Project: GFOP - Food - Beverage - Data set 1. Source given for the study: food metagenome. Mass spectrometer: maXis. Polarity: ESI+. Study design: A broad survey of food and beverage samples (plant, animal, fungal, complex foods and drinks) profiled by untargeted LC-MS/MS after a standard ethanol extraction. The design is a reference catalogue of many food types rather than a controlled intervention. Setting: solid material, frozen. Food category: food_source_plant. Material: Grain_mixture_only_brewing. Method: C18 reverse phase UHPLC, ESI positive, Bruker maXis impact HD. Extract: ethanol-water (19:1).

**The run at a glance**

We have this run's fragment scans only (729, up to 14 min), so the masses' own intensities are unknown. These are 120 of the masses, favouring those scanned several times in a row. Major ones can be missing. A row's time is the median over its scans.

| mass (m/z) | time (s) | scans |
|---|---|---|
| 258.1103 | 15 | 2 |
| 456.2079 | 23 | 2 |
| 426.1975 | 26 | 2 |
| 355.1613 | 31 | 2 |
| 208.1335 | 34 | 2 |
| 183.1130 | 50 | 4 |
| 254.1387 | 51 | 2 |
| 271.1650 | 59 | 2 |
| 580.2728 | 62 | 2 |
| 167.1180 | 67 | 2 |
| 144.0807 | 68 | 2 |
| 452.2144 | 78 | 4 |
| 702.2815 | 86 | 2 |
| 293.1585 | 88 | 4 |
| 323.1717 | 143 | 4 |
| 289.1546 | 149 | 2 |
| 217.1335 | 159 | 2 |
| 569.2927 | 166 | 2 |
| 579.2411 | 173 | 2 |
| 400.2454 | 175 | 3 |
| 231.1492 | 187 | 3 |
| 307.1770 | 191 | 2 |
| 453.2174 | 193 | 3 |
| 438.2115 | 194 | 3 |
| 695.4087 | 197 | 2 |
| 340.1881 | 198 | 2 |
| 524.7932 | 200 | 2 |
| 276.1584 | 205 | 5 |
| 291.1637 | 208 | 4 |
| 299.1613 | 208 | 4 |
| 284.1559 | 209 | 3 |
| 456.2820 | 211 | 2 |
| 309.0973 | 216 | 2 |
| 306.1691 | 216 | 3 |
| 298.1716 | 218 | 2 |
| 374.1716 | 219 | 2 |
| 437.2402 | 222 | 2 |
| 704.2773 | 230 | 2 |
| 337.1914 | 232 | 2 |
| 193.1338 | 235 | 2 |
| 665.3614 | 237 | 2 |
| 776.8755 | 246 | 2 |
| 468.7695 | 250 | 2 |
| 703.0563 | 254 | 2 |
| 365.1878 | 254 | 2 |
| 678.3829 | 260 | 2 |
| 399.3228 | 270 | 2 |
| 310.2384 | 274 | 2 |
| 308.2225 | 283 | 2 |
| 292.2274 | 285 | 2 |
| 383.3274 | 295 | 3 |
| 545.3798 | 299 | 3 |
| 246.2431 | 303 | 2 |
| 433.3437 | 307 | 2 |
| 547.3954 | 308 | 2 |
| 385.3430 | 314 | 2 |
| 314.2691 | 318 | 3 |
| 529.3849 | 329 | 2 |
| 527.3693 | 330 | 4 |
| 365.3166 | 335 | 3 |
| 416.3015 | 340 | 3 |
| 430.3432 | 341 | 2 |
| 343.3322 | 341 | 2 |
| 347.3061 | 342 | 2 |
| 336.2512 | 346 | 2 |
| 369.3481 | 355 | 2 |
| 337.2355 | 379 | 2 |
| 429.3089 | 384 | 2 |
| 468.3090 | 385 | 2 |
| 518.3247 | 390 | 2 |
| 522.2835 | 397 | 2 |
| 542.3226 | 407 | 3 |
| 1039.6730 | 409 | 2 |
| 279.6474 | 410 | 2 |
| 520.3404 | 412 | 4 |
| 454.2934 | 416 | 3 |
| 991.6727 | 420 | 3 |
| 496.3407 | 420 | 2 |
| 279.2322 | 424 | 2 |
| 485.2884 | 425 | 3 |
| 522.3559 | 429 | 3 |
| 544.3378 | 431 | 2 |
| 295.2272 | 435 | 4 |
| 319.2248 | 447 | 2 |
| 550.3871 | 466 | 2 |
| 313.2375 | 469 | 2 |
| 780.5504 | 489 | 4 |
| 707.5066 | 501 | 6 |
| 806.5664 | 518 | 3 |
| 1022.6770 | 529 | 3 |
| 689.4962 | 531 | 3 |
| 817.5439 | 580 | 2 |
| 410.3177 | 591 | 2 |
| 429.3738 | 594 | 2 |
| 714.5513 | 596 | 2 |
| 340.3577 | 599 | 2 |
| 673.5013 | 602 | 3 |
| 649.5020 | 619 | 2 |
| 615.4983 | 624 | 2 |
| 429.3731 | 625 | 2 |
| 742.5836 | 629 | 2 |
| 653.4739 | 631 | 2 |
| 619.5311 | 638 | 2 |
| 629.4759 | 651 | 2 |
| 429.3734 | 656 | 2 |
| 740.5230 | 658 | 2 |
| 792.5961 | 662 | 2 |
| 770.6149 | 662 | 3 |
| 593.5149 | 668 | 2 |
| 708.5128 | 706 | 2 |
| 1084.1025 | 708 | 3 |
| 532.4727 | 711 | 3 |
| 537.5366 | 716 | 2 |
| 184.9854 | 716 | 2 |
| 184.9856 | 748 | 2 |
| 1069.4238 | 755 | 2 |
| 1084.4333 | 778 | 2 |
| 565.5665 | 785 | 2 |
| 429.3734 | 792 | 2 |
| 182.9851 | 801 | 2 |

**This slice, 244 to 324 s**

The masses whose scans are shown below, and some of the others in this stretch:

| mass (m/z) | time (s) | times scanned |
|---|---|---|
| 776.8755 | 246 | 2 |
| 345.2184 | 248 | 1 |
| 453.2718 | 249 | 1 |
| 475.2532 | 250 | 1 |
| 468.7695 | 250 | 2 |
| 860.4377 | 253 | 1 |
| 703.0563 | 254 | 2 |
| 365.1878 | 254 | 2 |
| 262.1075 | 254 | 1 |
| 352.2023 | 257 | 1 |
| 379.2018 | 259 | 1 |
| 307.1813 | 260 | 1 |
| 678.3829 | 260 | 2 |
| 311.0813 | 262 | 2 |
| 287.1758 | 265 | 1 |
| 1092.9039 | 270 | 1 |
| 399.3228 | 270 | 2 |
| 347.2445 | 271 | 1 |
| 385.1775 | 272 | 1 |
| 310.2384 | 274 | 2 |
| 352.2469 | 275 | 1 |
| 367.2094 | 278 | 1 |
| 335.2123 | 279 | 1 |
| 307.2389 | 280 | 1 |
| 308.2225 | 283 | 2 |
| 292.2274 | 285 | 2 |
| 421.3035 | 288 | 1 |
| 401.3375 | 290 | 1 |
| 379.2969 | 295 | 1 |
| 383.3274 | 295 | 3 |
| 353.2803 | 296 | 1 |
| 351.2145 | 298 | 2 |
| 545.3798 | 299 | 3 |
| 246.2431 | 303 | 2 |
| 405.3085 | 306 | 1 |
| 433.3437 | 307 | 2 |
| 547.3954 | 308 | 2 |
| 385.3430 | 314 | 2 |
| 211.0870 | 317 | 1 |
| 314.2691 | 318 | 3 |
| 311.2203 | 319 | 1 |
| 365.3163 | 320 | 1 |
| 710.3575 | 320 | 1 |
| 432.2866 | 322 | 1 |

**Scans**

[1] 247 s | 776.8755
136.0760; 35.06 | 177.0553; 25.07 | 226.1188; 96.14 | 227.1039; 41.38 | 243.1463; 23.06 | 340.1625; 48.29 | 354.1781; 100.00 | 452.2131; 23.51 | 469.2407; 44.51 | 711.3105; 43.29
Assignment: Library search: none. No formula scored well. Small ions: 136.0760 C8H10NO+.

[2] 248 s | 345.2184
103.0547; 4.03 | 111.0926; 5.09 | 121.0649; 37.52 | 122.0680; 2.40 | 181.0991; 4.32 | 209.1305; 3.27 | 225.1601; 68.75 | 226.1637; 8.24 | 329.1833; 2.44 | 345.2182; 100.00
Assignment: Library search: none. Tentative formulas, best first: C20H29N2O3+ 0.29. Small ions: 121.0649 C8H9O+, 111.0926 C6H11N2+, 103.0547 C8H7+.

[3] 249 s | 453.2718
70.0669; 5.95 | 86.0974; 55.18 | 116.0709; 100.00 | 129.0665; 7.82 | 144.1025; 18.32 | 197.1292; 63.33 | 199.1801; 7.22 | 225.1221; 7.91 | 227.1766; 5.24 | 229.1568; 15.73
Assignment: Likely formula C22H36N4O6 ([M+H]+, ion C22H37N4O6+). Confidence 0.78.
Fragment ions: 86.0974 = C5H12N+ | 116.0709 = C5H10NO2+ | 129.0665 = C5H9N2O2+ | 144.1025 = C7H14NO2+ | 197.1292 = C10H17N2O2+ | 199.1801 = C11H23N2O+ | 227.1766 = C12H23N2O2+ | 229.1568 = C14H19N3+•

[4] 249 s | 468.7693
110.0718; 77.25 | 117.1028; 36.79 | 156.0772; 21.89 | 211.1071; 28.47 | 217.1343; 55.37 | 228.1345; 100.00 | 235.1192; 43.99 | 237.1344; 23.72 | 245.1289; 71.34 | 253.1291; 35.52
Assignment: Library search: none. No formula scored well. Small ions: 156.0772 C6H10N3O2+, 117.1028 C5H13N2O+.

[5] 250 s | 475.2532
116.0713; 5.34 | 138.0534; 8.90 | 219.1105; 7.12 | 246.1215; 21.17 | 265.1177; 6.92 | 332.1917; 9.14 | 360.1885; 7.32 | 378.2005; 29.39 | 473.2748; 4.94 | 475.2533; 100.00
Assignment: Elutes with scan 3, and together they fit one molecule, C22H36N4O6, as [M+H]+ there and [M+Na]+ here. The ion is then C22H36N4NaO6+.
Fragment ions: 116.0713 = C5H10NO2+ | 138.0534 = C5H9NNaO2+ | 219.1105 = C10H16N2NaO2+ | 246.1215 = C11H17N3NaO2+ | 265.1177 = C13H17N2O4+ | 360.1885 = C17H27N3NaO4+ | 378.2005 = C17H29N3NaO5+ | 475.2533 = precursor

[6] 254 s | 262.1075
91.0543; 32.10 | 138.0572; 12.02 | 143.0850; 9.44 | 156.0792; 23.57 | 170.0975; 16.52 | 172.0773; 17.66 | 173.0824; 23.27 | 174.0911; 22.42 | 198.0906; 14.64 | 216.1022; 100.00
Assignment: Likely formula C14H15NO4 ([M+H]+, ion C14H16NO4+). Confidence 0.91.
Fragment ions: 91.0543 = C7H7+ | 143.0850 = C11H11+ | 170.0975 = C12H12N+ | 174.0911 = C11H12NO+ | 216.1022 = C13H14NO2+

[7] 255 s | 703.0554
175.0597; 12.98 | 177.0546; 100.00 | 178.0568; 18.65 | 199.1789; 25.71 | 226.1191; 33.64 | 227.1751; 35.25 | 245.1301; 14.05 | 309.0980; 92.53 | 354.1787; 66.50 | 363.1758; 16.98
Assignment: Formula only (level 4): C20H22BrF3N8O12, [M+H]+.
Fragment ions: 175.0597 = C7H11O5+ | 177.0546 = C10H9O3+

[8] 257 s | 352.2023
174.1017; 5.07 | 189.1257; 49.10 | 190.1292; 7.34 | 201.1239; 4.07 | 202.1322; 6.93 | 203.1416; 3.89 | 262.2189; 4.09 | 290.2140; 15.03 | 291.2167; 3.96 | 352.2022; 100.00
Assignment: Likely formula C21H25N3O2 ([M+H]+, ion C21H26N3O2+). Confidence 0.79.
Candidates for C21H25N3O2 [M+H]+, with the chance of each: Cc1cnc(C)c(N2CCCC(CC=Cc3ccccc3)(C(=O)O)C2)n1 (21%) | CCCCn1c(=N)n(CC(=O)c2ccc(OCC)cc2)c2ccccc21 (4%) | CC(=COn1nc2ccc(C)cc2n1)c1cc(C)cc(C(C)(C)C)c1O (3%) | something else (72%)
Fragment ions: 189.1257 = C11H15N3+• | 352.2022 = precursor

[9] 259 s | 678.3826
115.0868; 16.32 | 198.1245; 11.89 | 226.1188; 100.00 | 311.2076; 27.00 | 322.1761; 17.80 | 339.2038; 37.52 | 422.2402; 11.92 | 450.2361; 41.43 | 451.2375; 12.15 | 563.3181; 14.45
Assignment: Likely formula C32H51N7O9 ([M+H]+, ion C32H52N7O9+). Confidence 0.97. Likely class: Polypeptides.
Candidates for C32H51N7O9 [M+H]+, with the chance of each: CCC(C)C(NC(=O)C(CCC(N)=O)NC(=O)C1CCCN1C(=O)C(NC(=O)C1CCC(=O)N1)C(C)CC)C(=O)N1CCCC1C(=O)O (in silico) (9%) | CCC(C)C(NC(=O)C(CCC(N)=O)NC(=O)C1CCCN1C(=O)C(CC(C)C)NC(=O)C1CCC(=O)N1)C(=O)N1CCCC1C(=O)O (in silico) (4%) | something else (87%)
Fragment ions: 115.0868 = C5H11N2O+ | 198.1245 = C9H16N3O2+ | 226.1188 = C10H16N3O3+ | 322.1761 = C16H24N3O4+ | 339.2038 = C16H27N4O4+ | 450.2361 = C21H32N5O6+ | 563.3181 = C27H43N6O7+

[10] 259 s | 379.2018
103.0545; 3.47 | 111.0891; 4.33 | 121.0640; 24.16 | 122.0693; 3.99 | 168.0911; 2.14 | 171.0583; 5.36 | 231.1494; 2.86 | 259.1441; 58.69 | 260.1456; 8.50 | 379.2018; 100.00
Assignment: Tentative composition C23H27N2O3+. Confidence 0.76.
Fragment ions: 103.0545 = C8H7+ | 121.0640 = C8H9O+ | 231.1494 = C14H19N2O+ | 259.1441 = C15H19N2O2+ | 379.2018 = precursor

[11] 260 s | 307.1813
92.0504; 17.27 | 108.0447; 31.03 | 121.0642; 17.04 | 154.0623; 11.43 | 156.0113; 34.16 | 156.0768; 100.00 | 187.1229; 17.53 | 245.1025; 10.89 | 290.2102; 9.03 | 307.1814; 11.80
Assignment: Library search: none. No formula scored well. Small ions: 108.0447 C6H6NO+.

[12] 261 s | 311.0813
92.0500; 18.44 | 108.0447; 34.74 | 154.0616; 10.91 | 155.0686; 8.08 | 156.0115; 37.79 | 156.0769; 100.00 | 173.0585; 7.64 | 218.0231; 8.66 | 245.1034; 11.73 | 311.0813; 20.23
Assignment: Likely Sulfadimethoxine, COc1cc(NS(=O)(=O)c2ccc(N)cc2)nc(OC)n1 (C12H14N4O4S, [M+H]+). Confidence 0.79. Likely class: Benzene and substituted derivatives.
Candidates for C12H14N4O4S [M+H]+, with the chance of each: Sulfadimethoxine, COc1cc(NS(=O)(=O)c2ccc(N)cc2)nc(OC)n1 (79%) | sulphamoprine, COc1cc(OC)nc(NS(=O)(=O)c2ccc(N)cc2)n1 (9%) | Sulfadoxine, COc1ncnc(NS(=O)(=O)c2ccc(N)cc2)c1OC (5%) | something else (7%)
Fragment ions: 92.0500 = C6H6N+ from *c1ccc(N)cc1 | 108.0447 = C6H6NO+ | 154.0616 = C6H8N3O2+ from *Nc1cc(OC)nc(OC)n1 | 156.0115 = C6H6NO2S+ from *S(=O)(=O)c1ccc(N)cc1 | 156.0769 = C6H10N3O2+ from *Nc1cc(OC)nc(OC)n1 | 218.0231 = C6H8N3O4S+ from *S(=O)(=O)Nc1cc(OC)nc(OC)n1 | 245.1034 = C12H13N4O2+ | 311.0813 = precursor

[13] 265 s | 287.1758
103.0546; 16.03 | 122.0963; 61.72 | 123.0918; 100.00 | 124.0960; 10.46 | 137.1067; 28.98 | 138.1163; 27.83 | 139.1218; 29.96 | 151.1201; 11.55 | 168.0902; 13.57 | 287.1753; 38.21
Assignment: Likely formula C17H22N2O2 ([M+H]+, ion C17H23N2O2+). A better scan would help confirm this. Confidence 0.91.
Candidates for C17H22N2O2 [M+H]+, with the chance of each: CCCCCC1NC(C(=O)O)Cc2c1[nH]c1ccccc21 (35%) | something else (65%)
Fragment ions: 103.0546 = C8H7+ | 122.0963 = C8H12N+ | 123.0918 = C7H11N2+ | 137.1067 = C8H13N2+ | 168.0902 = C8H12N2O2+• | 287.1753 = precursor

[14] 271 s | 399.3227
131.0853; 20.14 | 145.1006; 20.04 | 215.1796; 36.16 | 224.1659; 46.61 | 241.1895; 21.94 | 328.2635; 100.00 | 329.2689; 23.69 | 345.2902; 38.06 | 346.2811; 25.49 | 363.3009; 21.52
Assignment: Likely formula C22H42N2O4 ([M+H]+, ion C22H43N2O4+). Confidence 0.90.
Fragment ions: 131.0853 = C10H11+ | 145.1006 = C11H13+ | 215.1796 = C16H23+ | 328.2635 = C22H34NO+ | 345.2902 = C22H37N2O+ | 363.3009 = C22H39N2O2+

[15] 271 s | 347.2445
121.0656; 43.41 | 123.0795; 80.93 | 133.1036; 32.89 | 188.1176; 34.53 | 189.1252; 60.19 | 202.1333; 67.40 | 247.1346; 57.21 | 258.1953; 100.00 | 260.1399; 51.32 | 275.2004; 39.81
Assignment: Tentative composition C18H35O6+. A better scan would help confirm this.

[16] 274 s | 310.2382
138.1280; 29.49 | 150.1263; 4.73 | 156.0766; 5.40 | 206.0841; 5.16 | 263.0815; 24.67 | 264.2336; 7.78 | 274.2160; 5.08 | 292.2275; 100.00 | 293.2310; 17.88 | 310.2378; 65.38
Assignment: The ion is C18H32NO3+. A better scan would help confirm this. Confidence 0.95.
Fragment ions: 138.1280 = C9H16N+ | 264.2336 = C17H30NO+ | 274.2160 = C18H28NO+ | 292.2275 = C18H30NO2+ | 310.2378 = precursor

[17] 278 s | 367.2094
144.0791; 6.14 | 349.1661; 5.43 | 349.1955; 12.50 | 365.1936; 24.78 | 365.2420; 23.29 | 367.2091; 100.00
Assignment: The ion is C18H32NaO6+.

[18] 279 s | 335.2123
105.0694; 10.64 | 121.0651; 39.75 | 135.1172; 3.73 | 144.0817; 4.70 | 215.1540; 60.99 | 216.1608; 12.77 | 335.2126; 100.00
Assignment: Likely formula C22H26N2O ([M+H]+, ion C22H27N2O+). Confidence 0.75.
Fragment ions: 105.0694 = C8H9+ | 121.0651 = C8H9O+ | 135.1172 = C10H15+ | 144.0817 = C10H10N+ | 215.1540 = C14H19N2+ | 335.2126 = precursor

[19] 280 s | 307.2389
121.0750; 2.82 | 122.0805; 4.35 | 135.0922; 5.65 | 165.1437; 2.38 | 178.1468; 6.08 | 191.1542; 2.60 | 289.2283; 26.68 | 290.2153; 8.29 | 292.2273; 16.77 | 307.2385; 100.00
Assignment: The ion is C18H31N2O2+. Confidence 0.95.
Fragment ions: 135.0922 = C8H11N2+ | 178.1468 = C11H18N2+• | 191.1542 = C12H19N2+ | 289.2283 = C18H29N2O+ | 307.2385 = precursor

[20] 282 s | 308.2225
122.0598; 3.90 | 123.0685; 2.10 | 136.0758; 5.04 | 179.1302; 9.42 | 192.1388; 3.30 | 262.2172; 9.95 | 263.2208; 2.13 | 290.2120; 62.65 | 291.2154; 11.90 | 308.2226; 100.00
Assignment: Likely formula C18H29NO3 ([M+H]+, ion C18H30NO3+). Confidence 1.00. Likely class: Pyridines and derivatives.
Fragment ions: 122.0598 = C7H8NO+ | 136.0758 = C8H10NO+ | 179.1302 = C11H17NO+• | 192.1388 = C12H18NO+ | 262.2172 = C17H28NO+ | 290.2120 = C18H28NO2+ | 308.2226 = precursor

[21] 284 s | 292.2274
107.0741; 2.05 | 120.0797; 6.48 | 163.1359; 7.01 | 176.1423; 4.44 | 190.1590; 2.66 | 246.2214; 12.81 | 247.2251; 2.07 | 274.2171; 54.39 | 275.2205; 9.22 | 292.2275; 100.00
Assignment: Likely formula C18H29NO2 ([M+H]+, ion C18H30NO2+). Confidence 0.99.
Fragment ions: 163.1359 = C11H17N+• | 190.1590 = C13H20N+ | 246.2214 = C17H28N+ | 274.2171 = C18H28NO+ | 292.2275 = precursor

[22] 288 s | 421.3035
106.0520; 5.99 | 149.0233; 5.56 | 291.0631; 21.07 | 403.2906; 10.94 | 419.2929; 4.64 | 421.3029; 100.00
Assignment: Tentative composition C22H42N2NaO4+. This ion alone may not settle the call.

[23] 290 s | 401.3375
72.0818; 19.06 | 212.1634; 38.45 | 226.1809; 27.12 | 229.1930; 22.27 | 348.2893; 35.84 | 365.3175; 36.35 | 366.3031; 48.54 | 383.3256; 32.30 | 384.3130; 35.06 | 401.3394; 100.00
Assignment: Tentative composition C22H45N2O4+.

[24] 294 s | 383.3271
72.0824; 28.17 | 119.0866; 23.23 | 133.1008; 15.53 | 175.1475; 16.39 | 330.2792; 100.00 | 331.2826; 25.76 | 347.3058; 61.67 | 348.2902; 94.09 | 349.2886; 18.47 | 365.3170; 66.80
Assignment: Likely formula C22H42N2O3 ([M+H]+, ion C22H43N2O3+). Confidence 0.96.
Fragment ions: 119.0866 = C9H11+ | 133.1008 = C10H13+ | 175.1475 = C13H19+ | 330.2792 = C22H36NO+ | 347.3058 = C22H39N2O+ | 348.2902 = C22H38NO2+ | 365.3170 = C22H41N2O2+

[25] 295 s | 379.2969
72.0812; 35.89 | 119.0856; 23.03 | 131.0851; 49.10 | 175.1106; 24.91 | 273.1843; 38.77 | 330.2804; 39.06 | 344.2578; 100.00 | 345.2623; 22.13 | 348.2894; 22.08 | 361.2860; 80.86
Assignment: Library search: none. Tentative formulas, best first: C22H39N2O3+ 0.85. If right, neutral C22H38N2O3, [M+H]+. Assuming C22H39N2O3+: assigned ions: 361.2860 C22H37N2O2+, 344.2578 C22H34NO2+, 131.0851 C10H11+, 119.0856 C9H11+, 72.0812 C4H10N+. Mass differences fit H2O to 361.2860.

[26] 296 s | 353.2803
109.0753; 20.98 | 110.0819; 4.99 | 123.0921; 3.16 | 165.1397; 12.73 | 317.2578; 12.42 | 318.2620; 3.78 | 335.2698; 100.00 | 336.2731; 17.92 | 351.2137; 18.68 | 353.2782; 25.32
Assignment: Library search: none. Tentative formulas, best first: C20H37N2O3+ 0.92. If right, neutral C20H36N2O3, [M+H]+. Assuming C20H37N2O3+: fragments: 335.2698 C20H35N2O2+, 317.2578 C20H33N2O+, 165.1397 C10H17N2+, 109.0753 C6H9N2+. Mass differences fit H2O to 335.2698.

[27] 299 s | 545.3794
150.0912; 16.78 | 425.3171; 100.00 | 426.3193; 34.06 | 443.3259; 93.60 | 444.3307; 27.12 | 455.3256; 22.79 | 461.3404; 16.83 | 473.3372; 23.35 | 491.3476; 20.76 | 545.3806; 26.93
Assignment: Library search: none. Tentative formulas, best first: C32H53N2O3S+ 0.17. Mass differences fit 3 H2O to 491.3476.

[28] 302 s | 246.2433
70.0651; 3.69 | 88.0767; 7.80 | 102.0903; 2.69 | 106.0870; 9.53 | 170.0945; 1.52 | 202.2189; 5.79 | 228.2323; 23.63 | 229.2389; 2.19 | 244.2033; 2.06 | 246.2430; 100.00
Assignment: The ion is C14H32NO2+. A better scan would help confirm this. Confidence 0.98.
Fragment ions: 228.2323 = C14H30NO+ | 246.2430 = precursor

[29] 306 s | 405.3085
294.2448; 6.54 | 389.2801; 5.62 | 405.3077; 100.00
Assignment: The ion is C22H42N2NaO3+. This ion alone may not settle the call.

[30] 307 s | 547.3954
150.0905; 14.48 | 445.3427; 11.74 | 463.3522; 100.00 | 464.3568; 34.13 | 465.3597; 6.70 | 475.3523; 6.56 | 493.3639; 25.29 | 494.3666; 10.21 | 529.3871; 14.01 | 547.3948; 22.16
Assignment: Likely formula C28H54N2O8 ([M+H]+, ion C28H55N2O8+). Confidence 0.91.
Fragment ions: 445.3427 = C27H45N2O3+ | 463.3522 = C27H47N2O4+ | 475.3523 = C28H47N2O4+ | 493.3639 = C28H49N2O5+ | 529.3871 = C28H53N2O7+ | 547.3948 = precursor

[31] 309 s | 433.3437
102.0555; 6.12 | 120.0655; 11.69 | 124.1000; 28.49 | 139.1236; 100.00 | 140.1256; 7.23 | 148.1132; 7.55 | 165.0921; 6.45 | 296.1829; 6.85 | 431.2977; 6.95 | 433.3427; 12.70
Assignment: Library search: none. Tentative formulas, best first: C26H45N2O3+ 0.32. Small ions: 139.1236 C8H15N2+, 120.0655 C4H10NO3+, 102.0555 C4H8NO2+.

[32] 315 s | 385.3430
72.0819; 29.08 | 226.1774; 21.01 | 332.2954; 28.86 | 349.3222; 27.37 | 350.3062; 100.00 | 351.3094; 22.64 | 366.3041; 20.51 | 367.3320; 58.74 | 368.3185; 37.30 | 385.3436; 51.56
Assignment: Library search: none. No formula scored well. Mass differences fit H2O to 367.3320, H2O + NH3 to 350.3062, 2 H2O to 349.3222.

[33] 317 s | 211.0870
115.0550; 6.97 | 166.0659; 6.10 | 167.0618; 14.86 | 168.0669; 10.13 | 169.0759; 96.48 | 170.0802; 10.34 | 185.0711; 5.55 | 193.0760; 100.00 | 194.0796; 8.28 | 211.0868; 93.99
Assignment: Putatively 1-acetyl beta carboline (C13H10N2O, [M+H]+): CC(=O)c1nccc2c1[nH]c1ccccc12. Class: Alkaloids and derivatives > Harmala alkaloids.
Fragment ions: 166.0659 = C12H8N+ | 169.0759 = C11H9N2+ | 185.0711 = C11H9N2O+ | 193.0760 = C13H9N2+ | 211.0868 = precursor

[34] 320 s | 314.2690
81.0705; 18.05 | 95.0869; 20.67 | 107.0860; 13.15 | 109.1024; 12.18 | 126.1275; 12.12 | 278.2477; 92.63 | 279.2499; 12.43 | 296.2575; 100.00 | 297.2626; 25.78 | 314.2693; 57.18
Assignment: Likely formula C18H35NO3 ([M+H]+, ion C18H36NO3+). Confidence 0.81.
Fragment ions: 81.0705 = C6H9+ | 107.0860 = C8H11+ | 126.1275 = C8H16N+ | 278.2477 = C18H32NO+ | 296.2575 = C18H34NO2+ | 314.2693 = precursor

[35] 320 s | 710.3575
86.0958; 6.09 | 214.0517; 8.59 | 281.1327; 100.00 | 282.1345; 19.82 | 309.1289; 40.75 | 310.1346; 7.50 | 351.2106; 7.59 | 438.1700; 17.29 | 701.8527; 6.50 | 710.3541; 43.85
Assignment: Best formula C38H44FN9O4 as [M+H]+; not identified further.
Fragment ions: 86.0958 = C5H12N+ | 281.1327 = C22H17+ | 351.2106 = C27H27+ | 710.3541 = precursor

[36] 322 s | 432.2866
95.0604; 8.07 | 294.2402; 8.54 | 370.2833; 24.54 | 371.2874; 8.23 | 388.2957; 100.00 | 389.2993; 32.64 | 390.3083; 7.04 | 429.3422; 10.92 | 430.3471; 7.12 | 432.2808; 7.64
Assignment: Tentative composition C24H38N3O4+. Confidence 0.56.
Fragment ions: 95.0604 = C5H7N2+ | 294.2402 = C13H32N3O4+ | 388.2957 = C23H38N3O2+

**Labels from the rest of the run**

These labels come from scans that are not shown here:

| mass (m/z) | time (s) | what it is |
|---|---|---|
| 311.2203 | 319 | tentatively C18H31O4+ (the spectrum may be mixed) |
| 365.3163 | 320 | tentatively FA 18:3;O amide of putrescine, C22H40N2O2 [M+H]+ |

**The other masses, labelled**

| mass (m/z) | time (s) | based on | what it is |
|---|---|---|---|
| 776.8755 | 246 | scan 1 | not assigned |
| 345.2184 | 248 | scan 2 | not assigned |
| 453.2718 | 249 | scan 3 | probably C22H36N4O6 [M+H]+ |
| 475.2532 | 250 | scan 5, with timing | probably [M+Na]+ of the molecule that gives 453.2718 (C22H36N4O6) |
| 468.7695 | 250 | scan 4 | not assigned |
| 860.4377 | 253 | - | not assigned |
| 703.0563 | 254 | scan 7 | probably C20H22BrF3N8O12 [M+H]+ |
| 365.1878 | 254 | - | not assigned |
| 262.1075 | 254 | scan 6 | probably C14H15NO4 [M+H]+ |
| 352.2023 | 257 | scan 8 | probably C21H25N3O2 [M+H]+ |
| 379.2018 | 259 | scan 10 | tentatively C23H27N2O3+ |
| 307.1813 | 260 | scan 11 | not assigned |
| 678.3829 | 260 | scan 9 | probably C32H51N7O9 [M+H]+ |
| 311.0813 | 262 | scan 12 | likely Sulfadimethoxine, C12H14N4O4S [M+H]+, often an added standard |
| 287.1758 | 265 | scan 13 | probably C17H22N2O2 [M+H]+ |
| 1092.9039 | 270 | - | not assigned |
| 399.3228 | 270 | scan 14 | probably C22H42N2O4 [M+H]+ |
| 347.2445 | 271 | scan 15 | tentatively C18H35O6+ |
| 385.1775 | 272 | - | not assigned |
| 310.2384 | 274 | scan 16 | probably C18H32NO3+ |
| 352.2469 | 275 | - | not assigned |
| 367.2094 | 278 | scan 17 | probably C18H32NaO6+ |
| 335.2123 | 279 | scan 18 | probably C22H26N2O [M+H]+ |
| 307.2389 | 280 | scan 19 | C18H31N2O2+ |
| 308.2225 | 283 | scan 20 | probably C18H29NO3 [M+H]+ |
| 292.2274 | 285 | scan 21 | probably C18H29NO2 [M+H]+ |
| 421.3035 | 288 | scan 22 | tentatively C22H42N2NaO4+ |
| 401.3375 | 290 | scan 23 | tentatively C22H45N2O4+ |
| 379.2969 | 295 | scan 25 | not assigned |
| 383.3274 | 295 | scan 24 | probably C22H42N2O3 [M+H]+ |
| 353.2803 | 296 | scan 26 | not assigned |
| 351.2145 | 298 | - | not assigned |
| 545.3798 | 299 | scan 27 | not assigned |
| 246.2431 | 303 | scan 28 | probably C14H32NO2+ |
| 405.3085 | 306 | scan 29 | probably C22H42N2NaO3+ |
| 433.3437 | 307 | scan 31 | not assigned |
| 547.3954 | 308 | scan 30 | probably C28H54N2O8 [M+H]+ |
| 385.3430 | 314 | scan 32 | not assigned |
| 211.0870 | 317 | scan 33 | putatively 1-acetyl beta carboline, C13H10N2O [M+H]+ |
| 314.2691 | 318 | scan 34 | probably C18H35NO3 [M+H]+ |
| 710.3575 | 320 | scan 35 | probably C38H44FN9O4 [M+H]+ |
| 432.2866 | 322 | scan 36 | tentatively C24H38N3O4+ |

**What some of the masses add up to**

- At 249 s, 2 masses probably come from one molecule, C22H36N4O6: 453.2718 [M+H]+ and 475.2532 [M+Na]+.